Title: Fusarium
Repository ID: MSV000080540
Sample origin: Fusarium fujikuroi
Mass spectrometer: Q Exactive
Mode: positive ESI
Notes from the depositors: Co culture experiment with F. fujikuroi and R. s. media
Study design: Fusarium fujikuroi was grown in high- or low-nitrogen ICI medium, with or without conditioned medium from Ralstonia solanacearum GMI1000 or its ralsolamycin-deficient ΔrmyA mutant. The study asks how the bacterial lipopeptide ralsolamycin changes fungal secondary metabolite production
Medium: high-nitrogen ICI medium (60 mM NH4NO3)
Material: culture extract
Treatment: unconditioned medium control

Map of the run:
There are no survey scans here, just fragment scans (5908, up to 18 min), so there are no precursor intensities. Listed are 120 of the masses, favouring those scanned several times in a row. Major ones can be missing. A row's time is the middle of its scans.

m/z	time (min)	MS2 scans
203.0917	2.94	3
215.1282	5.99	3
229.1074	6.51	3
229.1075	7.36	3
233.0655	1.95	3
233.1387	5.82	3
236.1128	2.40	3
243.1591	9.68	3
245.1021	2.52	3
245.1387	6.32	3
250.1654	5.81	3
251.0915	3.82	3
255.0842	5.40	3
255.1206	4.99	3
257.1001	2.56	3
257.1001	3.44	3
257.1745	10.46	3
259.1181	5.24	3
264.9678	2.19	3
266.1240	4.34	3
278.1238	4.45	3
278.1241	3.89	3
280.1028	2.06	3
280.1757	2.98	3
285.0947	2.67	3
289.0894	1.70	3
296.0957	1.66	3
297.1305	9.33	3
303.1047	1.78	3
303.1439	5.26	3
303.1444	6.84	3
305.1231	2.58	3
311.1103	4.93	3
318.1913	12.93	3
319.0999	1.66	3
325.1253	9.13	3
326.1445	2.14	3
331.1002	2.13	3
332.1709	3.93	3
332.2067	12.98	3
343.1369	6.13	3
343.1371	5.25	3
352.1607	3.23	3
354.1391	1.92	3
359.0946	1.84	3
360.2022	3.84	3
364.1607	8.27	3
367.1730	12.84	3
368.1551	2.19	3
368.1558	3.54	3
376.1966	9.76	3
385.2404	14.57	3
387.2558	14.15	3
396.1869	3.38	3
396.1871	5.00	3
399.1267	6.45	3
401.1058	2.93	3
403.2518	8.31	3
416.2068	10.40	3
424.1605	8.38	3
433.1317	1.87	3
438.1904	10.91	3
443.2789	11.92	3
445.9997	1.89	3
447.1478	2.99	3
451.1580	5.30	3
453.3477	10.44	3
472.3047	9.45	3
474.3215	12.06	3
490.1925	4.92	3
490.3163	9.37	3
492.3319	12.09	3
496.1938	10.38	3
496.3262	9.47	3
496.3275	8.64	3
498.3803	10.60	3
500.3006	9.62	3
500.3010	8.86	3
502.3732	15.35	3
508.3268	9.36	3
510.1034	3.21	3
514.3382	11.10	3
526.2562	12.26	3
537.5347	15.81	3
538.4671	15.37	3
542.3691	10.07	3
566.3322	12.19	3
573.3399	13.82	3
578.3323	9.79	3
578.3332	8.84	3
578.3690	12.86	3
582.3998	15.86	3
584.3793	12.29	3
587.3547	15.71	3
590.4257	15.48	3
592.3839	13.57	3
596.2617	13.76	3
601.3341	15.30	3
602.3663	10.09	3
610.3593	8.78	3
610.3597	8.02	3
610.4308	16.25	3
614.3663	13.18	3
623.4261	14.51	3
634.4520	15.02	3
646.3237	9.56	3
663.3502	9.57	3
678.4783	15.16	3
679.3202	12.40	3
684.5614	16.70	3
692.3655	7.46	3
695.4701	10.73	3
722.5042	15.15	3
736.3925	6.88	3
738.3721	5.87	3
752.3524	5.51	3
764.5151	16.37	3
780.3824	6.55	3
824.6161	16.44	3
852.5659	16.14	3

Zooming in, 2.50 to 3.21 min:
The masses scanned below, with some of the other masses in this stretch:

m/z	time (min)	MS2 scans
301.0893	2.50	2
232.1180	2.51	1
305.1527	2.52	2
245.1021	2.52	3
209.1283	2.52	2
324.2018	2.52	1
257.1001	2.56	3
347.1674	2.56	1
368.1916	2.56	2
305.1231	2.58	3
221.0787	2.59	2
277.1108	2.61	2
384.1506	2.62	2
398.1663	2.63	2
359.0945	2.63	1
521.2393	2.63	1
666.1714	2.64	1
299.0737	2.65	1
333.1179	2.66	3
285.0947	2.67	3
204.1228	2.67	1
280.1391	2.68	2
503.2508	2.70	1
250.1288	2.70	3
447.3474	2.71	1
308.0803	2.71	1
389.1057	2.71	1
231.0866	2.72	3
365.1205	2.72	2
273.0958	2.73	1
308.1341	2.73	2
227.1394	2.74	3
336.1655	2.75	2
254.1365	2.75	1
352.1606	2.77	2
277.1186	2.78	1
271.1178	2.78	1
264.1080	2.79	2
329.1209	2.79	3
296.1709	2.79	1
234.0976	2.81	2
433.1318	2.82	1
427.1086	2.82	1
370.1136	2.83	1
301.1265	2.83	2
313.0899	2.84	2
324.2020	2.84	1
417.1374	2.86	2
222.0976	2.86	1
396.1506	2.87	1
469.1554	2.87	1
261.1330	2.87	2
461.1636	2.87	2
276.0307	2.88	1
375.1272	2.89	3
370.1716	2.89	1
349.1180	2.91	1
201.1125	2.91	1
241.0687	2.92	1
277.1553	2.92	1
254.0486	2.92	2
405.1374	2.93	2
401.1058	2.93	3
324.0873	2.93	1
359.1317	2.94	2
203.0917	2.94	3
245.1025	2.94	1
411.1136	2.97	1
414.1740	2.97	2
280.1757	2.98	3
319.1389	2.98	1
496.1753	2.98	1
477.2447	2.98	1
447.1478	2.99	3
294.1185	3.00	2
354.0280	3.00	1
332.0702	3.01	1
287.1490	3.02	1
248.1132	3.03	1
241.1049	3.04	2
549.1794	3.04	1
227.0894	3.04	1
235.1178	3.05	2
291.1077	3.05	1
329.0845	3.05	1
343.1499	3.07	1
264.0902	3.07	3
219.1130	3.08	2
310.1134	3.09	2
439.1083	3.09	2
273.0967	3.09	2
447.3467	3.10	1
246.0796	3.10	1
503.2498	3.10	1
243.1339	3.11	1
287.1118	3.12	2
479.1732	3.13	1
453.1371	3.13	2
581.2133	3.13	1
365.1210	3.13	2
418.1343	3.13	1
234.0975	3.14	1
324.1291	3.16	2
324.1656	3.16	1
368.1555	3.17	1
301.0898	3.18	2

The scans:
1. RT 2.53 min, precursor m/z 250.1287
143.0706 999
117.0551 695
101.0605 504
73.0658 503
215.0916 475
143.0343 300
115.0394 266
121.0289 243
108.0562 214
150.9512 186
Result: Tentative composition C10H20NO6+.
Fragment ions:
  m/z 73.0658 C4H9O+
  m/z 101.0605 C5H9O2+
  m/z 115.0394 C5H7O3+
  m/z 117.0551 C5H9O3+
  m/z 121.0289 C7H5O2+
  m/z 215.0916 C10H15O5+

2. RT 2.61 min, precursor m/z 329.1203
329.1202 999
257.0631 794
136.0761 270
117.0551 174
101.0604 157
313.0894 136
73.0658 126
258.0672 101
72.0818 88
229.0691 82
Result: Likely formula C13H22O8 ([M+Na]+, ion C13H22NaO8+). Another ion of the same compound would help confirm this.
Fragment ions:
  m/z 73.0658 C4H9O+
  m/z 101.0604 C5H9O2+
  m/z 117.0551 C5H9O3+
  m/z 229.0691 C8H14NaO6+
  m/z 257.0631 C9H14NaO7+
  m/z 313.0894 C12H18NaO8+
  m/z 329.1202 C13H22NaO8+ precursor

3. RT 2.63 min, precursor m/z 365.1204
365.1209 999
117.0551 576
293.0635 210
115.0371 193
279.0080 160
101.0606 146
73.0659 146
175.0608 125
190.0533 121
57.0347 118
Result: Tentative composition C16H22NaO8+.
Fragment ions:
  m/z 57.0347 C3H5O+
  m/z 73.0659 C4H9O+
  m/z 101.0606 C5H9O2+
  m/z 115.0371 C3H8NaO3+
  m/z 117.0551 C5H9O3+
  m/z 175.0608 C7H11O5+
  m/z 293.0635 C12H14NaO7+
  m/z 365.1209 C16H22NaO8+ precursor

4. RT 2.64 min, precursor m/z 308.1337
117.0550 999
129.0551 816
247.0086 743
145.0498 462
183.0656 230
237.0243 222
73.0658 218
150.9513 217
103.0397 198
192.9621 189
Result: Likely formula C12H18O8 ([M+NH4]+, ion C12H22NO8+).
Fragment ions:
  m/z 73.0658 C4H9O+
  m/z 103.0397 C4H7O3+
  m/z 117.0550 C5H9O3+
  m/z 129.0551 C6H9O3+
  m/z 145.0498 C6H9O4+
  m/z 183.0656 C9H11O4+

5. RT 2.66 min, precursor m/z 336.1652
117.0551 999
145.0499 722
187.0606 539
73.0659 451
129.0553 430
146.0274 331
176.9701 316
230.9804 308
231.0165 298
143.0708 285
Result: Tentative composition C14H26NO8+.
Fragment ions:
  m/z 73.0659 C4H9O+
  m/z 117.0551 C5H9O3+
  m/z 129.0553 C6H9O3+
  m/z 145.0499 C6H9O4+
  m/z 187.0606 C8H11O5+

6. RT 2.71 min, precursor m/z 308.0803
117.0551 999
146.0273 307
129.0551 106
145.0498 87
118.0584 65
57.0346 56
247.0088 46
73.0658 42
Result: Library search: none. Candidate ion formulas, none certain: C11H18NO7S+, score 0.66. If right, neutral C11H17NO7S, [M+H]+. Assuming C11H18NO7S+: peaks explained: 146.0273 C5H8NO2S+, 145.0498 C6H9O4+, 129.0551 C6H9O3+, 117.0551 C5H9O3+, 73.0658 C4H9O+, 57.0346 C3H5O+. Neutral losses: C6H10O5 to 146.0273.

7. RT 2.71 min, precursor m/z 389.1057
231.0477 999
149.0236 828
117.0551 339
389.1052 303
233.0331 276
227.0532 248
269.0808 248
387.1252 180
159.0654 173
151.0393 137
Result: Likely formula C14H22O11 ([M+Na]+, ion C14H22NaO11+). Another ion of the same compound would help confirm this.
Fragment ions:
  m/z 117.0551 C5H9O3+
  m/z 149.0236 C8H5O3+
  m/z 151.0393 C8H7O3+
  m/z 159.0654 C7H11O4+
  m/z 227.0532 C8H12NaO6+
  m/z 231.0477 C7H12NaO7+
  m/z 389.1052 C14H22NaO11+ precursor

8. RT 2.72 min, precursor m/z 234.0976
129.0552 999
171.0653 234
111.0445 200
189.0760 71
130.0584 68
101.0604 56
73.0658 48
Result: Likely formula C9H12O6 ([M+NH4]+, ion C9H16NO6+).
Fragment ions:
  m/z 73.0658 C4H9O+
  m/z 101.0604 C5H9O2+
  m/z 111.0445 C6H7O2+
  m/z 129.0552 C6H9O3+
  m/z 171.0653 C8H11O4+
  m/z 189.0760 C8H13O5+

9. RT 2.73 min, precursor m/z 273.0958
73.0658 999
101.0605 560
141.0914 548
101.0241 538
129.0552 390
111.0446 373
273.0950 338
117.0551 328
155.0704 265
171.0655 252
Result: Composition C12H17O7+; not identified further.
Fragment ions:
  m/z 73.0658 C4H9O+
  m/z 101.0241 C4H5O3+
  m/z 101.0605 C5H9O2+
  m/z 111.0446 C6H7O2+
  m/z 117.0551 C5H9O3+
  m/z 129.0552 C6H9O3+
  m/z 141.0914 C8H13O2+
  m/z 155.0704 C8H11O3+
  m/z 171.0655 C8H11O4+
  m/z 273.0950 C12H17O7+ precursor

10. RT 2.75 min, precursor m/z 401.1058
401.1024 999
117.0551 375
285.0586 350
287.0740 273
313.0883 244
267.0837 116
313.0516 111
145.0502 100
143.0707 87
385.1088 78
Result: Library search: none. No formula scored well. Small ions: 117.0551 C5H9O3+.

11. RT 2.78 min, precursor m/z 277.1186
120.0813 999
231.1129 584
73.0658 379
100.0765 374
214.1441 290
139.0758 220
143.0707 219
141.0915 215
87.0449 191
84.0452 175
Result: Likely formula C14H16N2O4 ([M+H]+, ion C14H17N2O4+). Likely class: Carboxylic acids and derivatives.
Fragment ions:
  m/z 73.0658 C4H9O+
  m/z 84.0452 C4H6NO+
  m/z 87.0449 C4H7O2+
  m/z 100.0765 C5H10NO+
  m/z 120.0813 C8H10N+
  m/z 139.0758 C8H11O2+
  m/z 141.0915 C8H13O2+
  m/z 231.1129 C13H15N2O2+
Candidates for C14H16N2O4 [M+H]+, with the chance of each:
  0.19 3-(5-benzyl-3,6-dioxopiperazin-2-yl)propanoic acid, O=C(O)CCC1NC(=O)C(Cc2ccccc2)NC1=O
  0.81 none of these

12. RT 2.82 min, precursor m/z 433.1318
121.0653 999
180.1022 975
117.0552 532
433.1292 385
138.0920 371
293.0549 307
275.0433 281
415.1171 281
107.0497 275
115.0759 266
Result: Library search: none. No formula scored well. Small ions: 138.0920 C8H12NO+, 121.0653 C8H9O+, 117.0552 C5H9O3+, 115.0759 C6H11O2+, 107.0497 C7H7O+.

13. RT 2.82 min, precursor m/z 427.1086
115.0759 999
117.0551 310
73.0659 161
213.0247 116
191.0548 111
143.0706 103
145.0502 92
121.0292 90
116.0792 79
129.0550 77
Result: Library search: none. Candidate ion formulas, none certain: C15H23O14+, score 0.85. If right, neutral C15H22O14, [M+H]+. Assuming C15H23O14+: assigned ions: 213.0247 C5H9O9+, 191.0548 C7H11O6+, 145.0502 C6H9O4+, 129.0550 C6H9O3+, 121.0292 C7H5O2+, 117.0551 C5H9O3+, 115.0759 C6H11O2+, 73.0659 C4H9O+.

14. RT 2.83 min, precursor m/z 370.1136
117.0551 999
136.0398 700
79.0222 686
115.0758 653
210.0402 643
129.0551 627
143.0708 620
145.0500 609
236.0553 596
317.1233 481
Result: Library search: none. Candidate ion formulas, none certain: C17H24NO4S2+, score 0.14. Small ions: 117.0551 C5H9O3+.

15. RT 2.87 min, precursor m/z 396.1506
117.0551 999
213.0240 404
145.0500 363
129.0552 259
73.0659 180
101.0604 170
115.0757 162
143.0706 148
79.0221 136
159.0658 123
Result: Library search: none. No formula scored well. Small ions: 129.0552 C6H9O3+, 117.0551 C5H9O3+, 101.0604 C5H9O2+, 73.0659 C4H9O+.

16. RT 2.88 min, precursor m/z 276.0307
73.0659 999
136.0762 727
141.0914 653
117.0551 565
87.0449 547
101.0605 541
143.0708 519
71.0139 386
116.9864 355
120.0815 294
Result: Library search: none. No formula scored well. Small ions: 117.0551 C5H9O3+, 101.0605 C5H9O2+, 87.0449 C4H7O2+, 73.0659 C4H9O+, 71.0139 C3H3O2+.

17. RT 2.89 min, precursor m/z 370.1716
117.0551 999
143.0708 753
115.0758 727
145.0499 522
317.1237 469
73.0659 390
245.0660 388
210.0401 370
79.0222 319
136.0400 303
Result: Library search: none. Candidate ion formulas, none certain: C14H28NO10+, score 0.18. Small ions: 117.0551 C5H9O3+, 73.0659 C4H9O+.

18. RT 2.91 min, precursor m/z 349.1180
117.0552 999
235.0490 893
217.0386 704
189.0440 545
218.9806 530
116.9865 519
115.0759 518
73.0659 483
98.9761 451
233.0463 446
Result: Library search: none. No formula scored well. Small ions: 117.0552 C5H9O3+, 115.0759 C6H11O2+, 73.0659 C4H9O+.

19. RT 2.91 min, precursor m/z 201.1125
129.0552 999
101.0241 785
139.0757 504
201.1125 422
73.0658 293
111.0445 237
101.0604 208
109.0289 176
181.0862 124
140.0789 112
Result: Composition C10H17O4+; not identified further.
Fragment ions:
  m/z 73.0658 C4H9O+
  m/z 101.0241 C4H5O3+
  m/z 101.0604 C5H9O2+
  m/z 109.0289 C6H5O2+
  m/z 111.0445 C6H7O2+
  m/z 129.0552 C6H9O3+
  m/z 139.0757 C8H11O2+
  m/z 201.1125 C10H17O4+ precursor
Candidates for C10H16O4 [M+H]+, with the chance of each:
  0.10 1,6-dioxacyclododecane-7,12-dione, O=C1CCCCC(=O)OCCCCO1
  0.90 none of these

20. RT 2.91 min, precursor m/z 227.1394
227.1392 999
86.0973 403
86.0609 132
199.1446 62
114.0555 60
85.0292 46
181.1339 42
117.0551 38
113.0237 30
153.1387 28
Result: Composition C11H19N2O3+; not identified further.
Fragment ions:
  m/z 85.0292 C4H5O2+
  m/z 86.0609 C4H8NO+
  m/z 86.0973 C5H12N+
  m/z 113.0237 C5H5O3+
  m/z 114.0555 C5H8NO2+
  m/z 117.0551 C5H9O3+
  m/z 153.1387 C9H17N2+
  m/z 181.1339 C10H17N2O+
  m/z 199.1446 C10H19N2O2+
  m/z 227.1392 C11H19N2O3+ precursor

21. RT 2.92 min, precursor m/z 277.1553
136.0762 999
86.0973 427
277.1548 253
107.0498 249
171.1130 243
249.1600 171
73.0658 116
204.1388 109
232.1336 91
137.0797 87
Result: [M+H]+ of C15H20N2O3. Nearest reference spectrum Cyclo(Tyr-Leu), C(c1ccc(O)cc1)C1NC(=O)C(CC(C)C)NC1=O; the fit is partial, so an isomer is as likely. Class: Organic acids and derivatives > Carboxylic acids and derivatives.
Fragment ions:
  m/z 86.0973 C5H12N+
  m/z 107.0498 C7H7O+
  m/z 136.0762 C8H10NO+
  m/z 171.1130 C8H15N2O2+
  m/z 232.1336 C14H18NO2+
  m/z 249.1600 C14H21N2O2+
  m/z 277.1548 C15H21N2O3+ precursor

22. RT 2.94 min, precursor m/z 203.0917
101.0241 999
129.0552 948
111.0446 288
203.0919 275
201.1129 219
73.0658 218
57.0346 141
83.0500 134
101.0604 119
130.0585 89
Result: Composition C9H15O5+; not identified further.
Fragment ions:
  m/z 57.0346 C3H5O+
  m/z 73.0658 C4H9O+
  m/z 83.0500 C5H7O+
  m/z 101.0241 C4H5O3+
  m/z 101.0604 C5H9O2+
  m/z 111.0446 C6H7O2+
  m/z 129.0552 C6H9O3+
  m/z 203.0919 C9H15O5+ precursor

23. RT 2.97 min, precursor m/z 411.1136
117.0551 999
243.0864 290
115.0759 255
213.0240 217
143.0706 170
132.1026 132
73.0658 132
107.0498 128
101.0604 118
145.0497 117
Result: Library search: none. Candidate ion formulas, none certain: C16H19N4O9+, score 0.22. Small ions: 132.1026 C6H14NO2+, 117.0551 C5H9O3+, 115.0759 C6H11O2+, 107.0498 C7H7O+, 101.0604 C5H9O2+, 73.0658 C4H9O+.

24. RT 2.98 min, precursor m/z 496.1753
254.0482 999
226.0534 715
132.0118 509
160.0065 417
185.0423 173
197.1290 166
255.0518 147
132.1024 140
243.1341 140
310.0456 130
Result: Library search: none. No formula scored well.

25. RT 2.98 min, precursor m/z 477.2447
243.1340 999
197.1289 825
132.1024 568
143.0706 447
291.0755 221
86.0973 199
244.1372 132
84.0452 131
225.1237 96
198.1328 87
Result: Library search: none. No formula scored well. Small ions: 86.0973 C5H12N+, 84.0452 C4H6NO+.

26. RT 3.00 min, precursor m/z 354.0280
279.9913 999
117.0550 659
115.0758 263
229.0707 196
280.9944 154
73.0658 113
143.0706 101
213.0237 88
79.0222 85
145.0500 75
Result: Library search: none. No formula scored well. Small ions: 117.0550 C5H9O3+, 73.0658 C4H9O+.

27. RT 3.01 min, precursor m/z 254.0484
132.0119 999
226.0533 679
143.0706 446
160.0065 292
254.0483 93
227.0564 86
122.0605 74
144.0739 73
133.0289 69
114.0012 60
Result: Tentative composition C11H12NO4S+.
Fragment ions:
  m/z 114.0012 C4H4NOS+
  m/z 122.0605 C7H8NO+
  m/z 132.0119 C4H6NO2S+
  m/z 133.0289 C8H5O2+
  m/z 160.0065 C5H6NO3S+
  m/z 226.0533 C10H12NO3S+
  m/z 254.0483 C11H12NO4S+ precursor

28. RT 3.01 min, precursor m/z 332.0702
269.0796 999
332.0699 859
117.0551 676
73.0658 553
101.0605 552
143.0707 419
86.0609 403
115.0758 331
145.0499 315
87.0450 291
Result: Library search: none. Candidate ion formulas, none certain: C15H14N3O4S+, score 0.51. If right, neutral C15H13N3O4S, [M+H]+. Assuming C15H14N3O4S+: assigned ions: 145.0499 C6H9O4+, 117.0551 C5H9O3+, 101.0605 C5H9O2+, 87.0450 C4H7O2+, 86.0609 C4H8NO+.

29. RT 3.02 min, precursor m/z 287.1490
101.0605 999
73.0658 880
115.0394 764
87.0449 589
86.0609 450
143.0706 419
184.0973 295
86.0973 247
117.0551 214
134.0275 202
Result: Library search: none. No formula scored well. Small ions: 117.0551 C5H9O3+, 115.0394 C5H7O3+, 101.0605 C5H9O2+, 87.0449 C4H7O2+, 86.0973 C5H12N+, 86.0609 C4H8NO+, 73.0658 C4H9O+.

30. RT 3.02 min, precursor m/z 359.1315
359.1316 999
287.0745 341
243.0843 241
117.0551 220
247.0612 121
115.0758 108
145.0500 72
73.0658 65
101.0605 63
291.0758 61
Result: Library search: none. No formula scored well. Small ions: 117.0551 C5H9O3+, 101.0605 C5H9O2+, 73.0658 C4H9O+.

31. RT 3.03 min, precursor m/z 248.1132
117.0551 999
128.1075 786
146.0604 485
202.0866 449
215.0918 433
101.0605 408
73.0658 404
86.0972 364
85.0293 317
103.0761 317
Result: Tentative composition C10H18NO6+.
Fragment ions:
  m/z 73.0658 C4H9O+
  m/z 85.0293 C4H5O2+
  m/z 86.0972 C5H12N+
  m/z 101.0605 C5H9O2+
  m/z 103.0761 C5H11O2+
  m/z 117.0551 C5H9O3+
  m/z 128.1075 C7H14NO+
  m/z 146.0604 C9H8NO+

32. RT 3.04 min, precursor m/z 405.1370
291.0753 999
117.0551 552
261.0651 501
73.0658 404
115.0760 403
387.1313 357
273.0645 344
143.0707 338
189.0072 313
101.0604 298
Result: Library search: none. No formula scored well. Small ions: 117.0551 C5H9O3+, 115.0760 C6H11O2+, 101.0604 C5H9O2+, 73.0658 C4H9O+.

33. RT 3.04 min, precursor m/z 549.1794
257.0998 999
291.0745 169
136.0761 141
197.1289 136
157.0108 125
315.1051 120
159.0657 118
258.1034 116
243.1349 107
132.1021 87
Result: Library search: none. No formula scored well.

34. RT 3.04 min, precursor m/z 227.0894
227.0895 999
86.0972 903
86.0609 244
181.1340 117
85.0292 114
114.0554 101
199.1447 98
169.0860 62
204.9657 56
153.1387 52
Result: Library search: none. No formula scored well. Small ions: 86.0609 C4H8NO+, 85.0292 C4H5O2+.

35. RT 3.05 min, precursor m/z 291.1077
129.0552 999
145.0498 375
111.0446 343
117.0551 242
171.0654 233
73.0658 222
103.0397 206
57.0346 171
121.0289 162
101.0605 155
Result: Likely formula C12H18O8 ([M+H]+, ion C12H19O8+).
Fragment ions:
  m/z 57.0346 C3H5O+
  m/z 73.0658 C4H9O+
  m/z 101.0605 C5H9O2+
  m/z 103.0397 C4H7O3+
  m/z 111.0446 C6H7O2+
  m/z 117.0551 C5H9O3+
  m/z 121.0289 C7H5O2+
  m/z 129.0552 C6H9O3+
  m/z 145.0498 C6H9O4+
  m/z 171.0654 C8H11O4+

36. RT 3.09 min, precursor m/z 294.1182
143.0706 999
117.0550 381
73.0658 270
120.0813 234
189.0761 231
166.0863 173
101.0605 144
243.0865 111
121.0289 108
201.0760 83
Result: Composition C11H20NO8+; not identified further.
Fragment ions:
  m/z 73.0658 C4H9O+
  m/z 101.0605 C5H9O2+
  m/z 117.0550 C5H9O3+
  m/z 121.0289 C7H5O2+
  m/z 166.0863 C9H12NO2+
  m/z 189.0761 C8H13O5+
  m/z 201.0760 C9H13O5+

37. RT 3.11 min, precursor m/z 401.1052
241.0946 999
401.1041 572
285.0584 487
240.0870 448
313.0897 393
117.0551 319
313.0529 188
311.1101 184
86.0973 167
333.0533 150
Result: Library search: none. No formula scored well. Small ions: 117.0551 C5H9O3+, 86.0973 C5H12N+.

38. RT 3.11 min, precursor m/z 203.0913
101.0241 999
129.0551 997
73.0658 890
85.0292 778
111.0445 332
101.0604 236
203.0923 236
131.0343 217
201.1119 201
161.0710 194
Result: Composition C9H15O5+; not identified further.
Fragment ions:
  m/z 73.0658 C4H9O+
  m/z 85.0292 C4H5O2+
  m/z 101.0241 C4H5O3+
  m/z 101.0604 C5H9O2+
  m/z 111.0445 C6H7O2+
  m/z 129.0551 C6H9O3+
  m/z 131.0343 C5H7O4+
  m/z 203.0923 C9H15O5+ precursor

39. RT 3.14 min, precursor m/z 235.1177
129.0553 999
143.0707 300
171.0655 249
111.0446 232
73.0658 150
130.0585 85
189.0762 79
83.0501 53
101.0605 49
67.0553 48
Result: Tentative composition C10H19O6+.
Fragment ions:
  m/z 67.0553 C5H7+
  m/z 73.0658 C4H9O+
  m/z 83.0501 C5H7O+
  m/z 101.0605 C5H9O2+
  m/z 111.0446 C6H7O2+
  m/z 129.0553 C6H9O3+
  m/z 171.0655 C8H11O4+
  m/z 189.0762 C8H13O5+

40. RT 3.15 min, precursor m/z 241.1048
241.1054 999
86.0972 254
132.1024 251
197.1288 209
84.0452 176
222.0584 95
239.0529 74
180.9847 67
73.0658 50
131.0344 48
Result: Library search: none. No formula scored well. Small ions: 73.0658 C4H9O+.

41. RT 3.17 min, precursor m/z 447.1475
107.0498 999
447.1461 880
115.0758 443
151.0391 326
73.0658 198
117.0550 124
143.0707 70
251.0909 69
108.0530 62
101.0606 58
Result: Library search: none. No formula scored well. Small ions: 117.0550 C5H9O3+, 107.0498 C7H7O+, 101.0606 C5H9O2+, 73.0658 C4H9O+.

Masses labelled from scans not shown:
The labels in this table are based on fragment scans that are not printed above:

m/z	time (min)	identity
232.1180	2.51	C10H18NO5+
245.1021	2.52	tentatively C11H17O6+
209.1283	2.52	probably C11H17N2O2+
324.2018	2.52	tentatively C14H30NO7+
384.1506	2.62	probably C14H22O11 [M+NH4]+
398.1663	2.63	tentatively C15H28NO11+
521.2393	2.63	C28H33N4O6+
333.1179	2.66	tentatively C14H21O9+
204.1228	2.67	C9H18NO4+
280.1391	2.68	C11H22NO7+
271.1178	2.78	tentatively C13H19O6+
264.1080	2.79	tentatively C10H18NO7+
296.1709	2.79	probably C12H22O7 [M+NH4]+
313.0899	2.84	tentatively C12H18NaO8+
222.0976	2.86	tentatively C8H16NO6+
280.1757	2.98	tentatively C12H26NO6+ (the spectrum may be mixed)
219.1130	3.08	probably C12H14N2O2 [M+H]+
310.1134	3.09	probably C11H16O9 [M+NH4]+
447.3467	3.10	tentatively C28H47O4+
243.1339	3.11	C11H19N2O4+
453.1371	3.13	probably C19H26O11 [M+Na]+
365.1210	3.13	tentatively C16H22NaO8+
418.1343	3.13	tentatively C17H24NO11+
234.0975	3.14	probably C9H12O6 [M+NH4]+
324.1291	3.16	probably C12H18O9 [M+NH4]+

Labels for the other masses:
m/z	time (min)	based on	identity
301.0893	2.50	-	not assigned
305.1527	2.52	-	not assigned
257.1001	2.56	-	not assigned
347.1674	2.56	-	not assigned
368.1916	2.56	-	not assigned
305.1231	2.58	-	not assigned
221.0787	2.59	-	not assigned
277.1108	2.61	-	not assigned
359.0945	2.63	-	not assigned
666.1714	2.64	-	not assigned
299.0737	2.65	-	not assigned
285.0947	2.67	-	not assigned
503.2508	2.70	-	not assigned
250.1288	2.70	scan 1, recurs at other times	tentatively C10H20NO6+ (perhaps background, or a peak's tail)
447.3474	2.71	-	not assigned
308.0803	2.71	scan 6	not assigned
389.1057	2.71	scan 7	probably C14H22O11 [M+Na]+
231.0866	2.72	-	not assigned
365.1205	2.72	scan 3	tentatively C16H22NaO8+
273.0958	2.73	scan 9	C12H17O7+
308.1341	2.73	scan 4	probably C12H18O8 [M+NH4]+
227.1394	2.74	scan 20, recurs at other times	C11H19N2O3+ (perhaps background, or a peak's tail)
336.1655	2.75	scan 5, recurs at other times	tentatively C14H26NO8+ (perhaps background, or a peak's tail)
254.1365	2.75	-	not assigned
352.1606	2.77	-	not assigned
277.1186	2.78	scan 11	probably C14H16N2O4 [M+H]+
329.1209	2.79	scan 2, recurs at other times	probably C13H22O8 [M+Na]+ (perhaps background, or a peak's tail)
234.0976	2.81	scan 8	probably C9H12O6 [M+NH4]+
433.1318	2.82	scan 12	not assigned
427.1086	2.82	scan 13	not assigned
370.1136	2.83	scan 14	not assigned
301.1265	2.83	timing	probably [M+Na]+ of the molecule that gives 296.1709 (C12H22O7)
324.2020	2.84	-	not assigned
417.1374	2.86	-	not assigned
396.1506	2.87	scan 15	not assigned
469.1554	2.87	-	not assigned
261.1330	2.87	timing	probably [M+H-H2O]+ of the molecule that gives 296.1709 (C12H22O7)
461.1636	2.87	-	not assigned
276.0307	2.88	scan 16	not assigned
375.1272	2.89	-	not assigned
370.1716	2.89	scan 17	not assigned
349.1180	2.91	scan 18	not assigned
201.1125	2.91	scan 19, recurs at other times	C10H17O4+ (perhaps background, or a peak's tail)
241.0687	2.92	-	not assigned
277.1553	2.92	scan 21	tentatively Cyclo(Tyr-Leu) or an isomer, C15H20N2O3 [M+H]+
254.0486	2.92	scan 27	tentatively C11H12NO4S+
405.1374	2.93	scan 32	not assigned
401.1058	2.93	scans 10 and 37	not assigned
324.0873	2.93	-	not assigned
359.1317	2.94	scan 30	not assigned
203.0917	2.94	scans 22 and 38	C9H15O5+
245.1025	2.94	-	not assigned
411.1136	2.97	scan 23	not assigned
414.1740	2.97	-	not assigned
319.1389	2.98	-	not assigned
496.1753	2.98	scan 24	not assigned
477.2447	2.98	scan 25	not assigned
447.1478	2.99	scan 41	not assigned
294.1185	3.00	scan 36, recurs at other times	C11H20NO8+ (perhaps background, or a peak's tail)
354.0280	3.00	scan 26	not assigned
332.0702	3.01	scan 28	not assigned
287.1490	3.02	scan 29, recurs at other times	not assigned (perhaps background, or a peak's tail)
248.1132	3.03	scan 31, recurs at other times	tentatively C10H18NO6+ (perhaps background, or a peak's tail)
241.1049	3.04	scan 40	not assigned
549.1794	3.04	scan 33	not assigned
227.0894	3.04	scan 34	not assigned
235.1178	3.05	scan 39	tentatively C10H19O6+
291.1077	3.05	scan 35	probably C12H18O8 [M+H]+
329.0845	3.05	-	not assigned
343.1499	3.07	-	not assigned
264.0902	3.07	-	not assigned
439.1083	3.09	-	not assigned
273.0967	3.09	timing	probably [M+H-H2O]+ of the molecule that gives 291.1077 (C12H18O8)
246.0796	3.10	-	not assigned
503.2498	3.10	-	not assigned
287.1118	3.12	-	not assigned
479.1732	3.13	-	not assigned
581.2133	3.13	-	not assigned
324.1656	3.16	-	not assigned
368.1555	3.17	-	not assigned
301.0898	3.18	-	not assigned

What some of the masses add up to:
- At 2.79 min, 3 masses probably come from one molecule, C12H22O7: 296.1709 [M+NH4]+, 301.1265 [M+Na]+ and 261.1330 [M+H-H2O]+.
- At 3.05 min, 2 masses probably come from one molecule, C12H18O8: 291.1077 [M+H]+ and 273.0967 [M+H-H2O]+.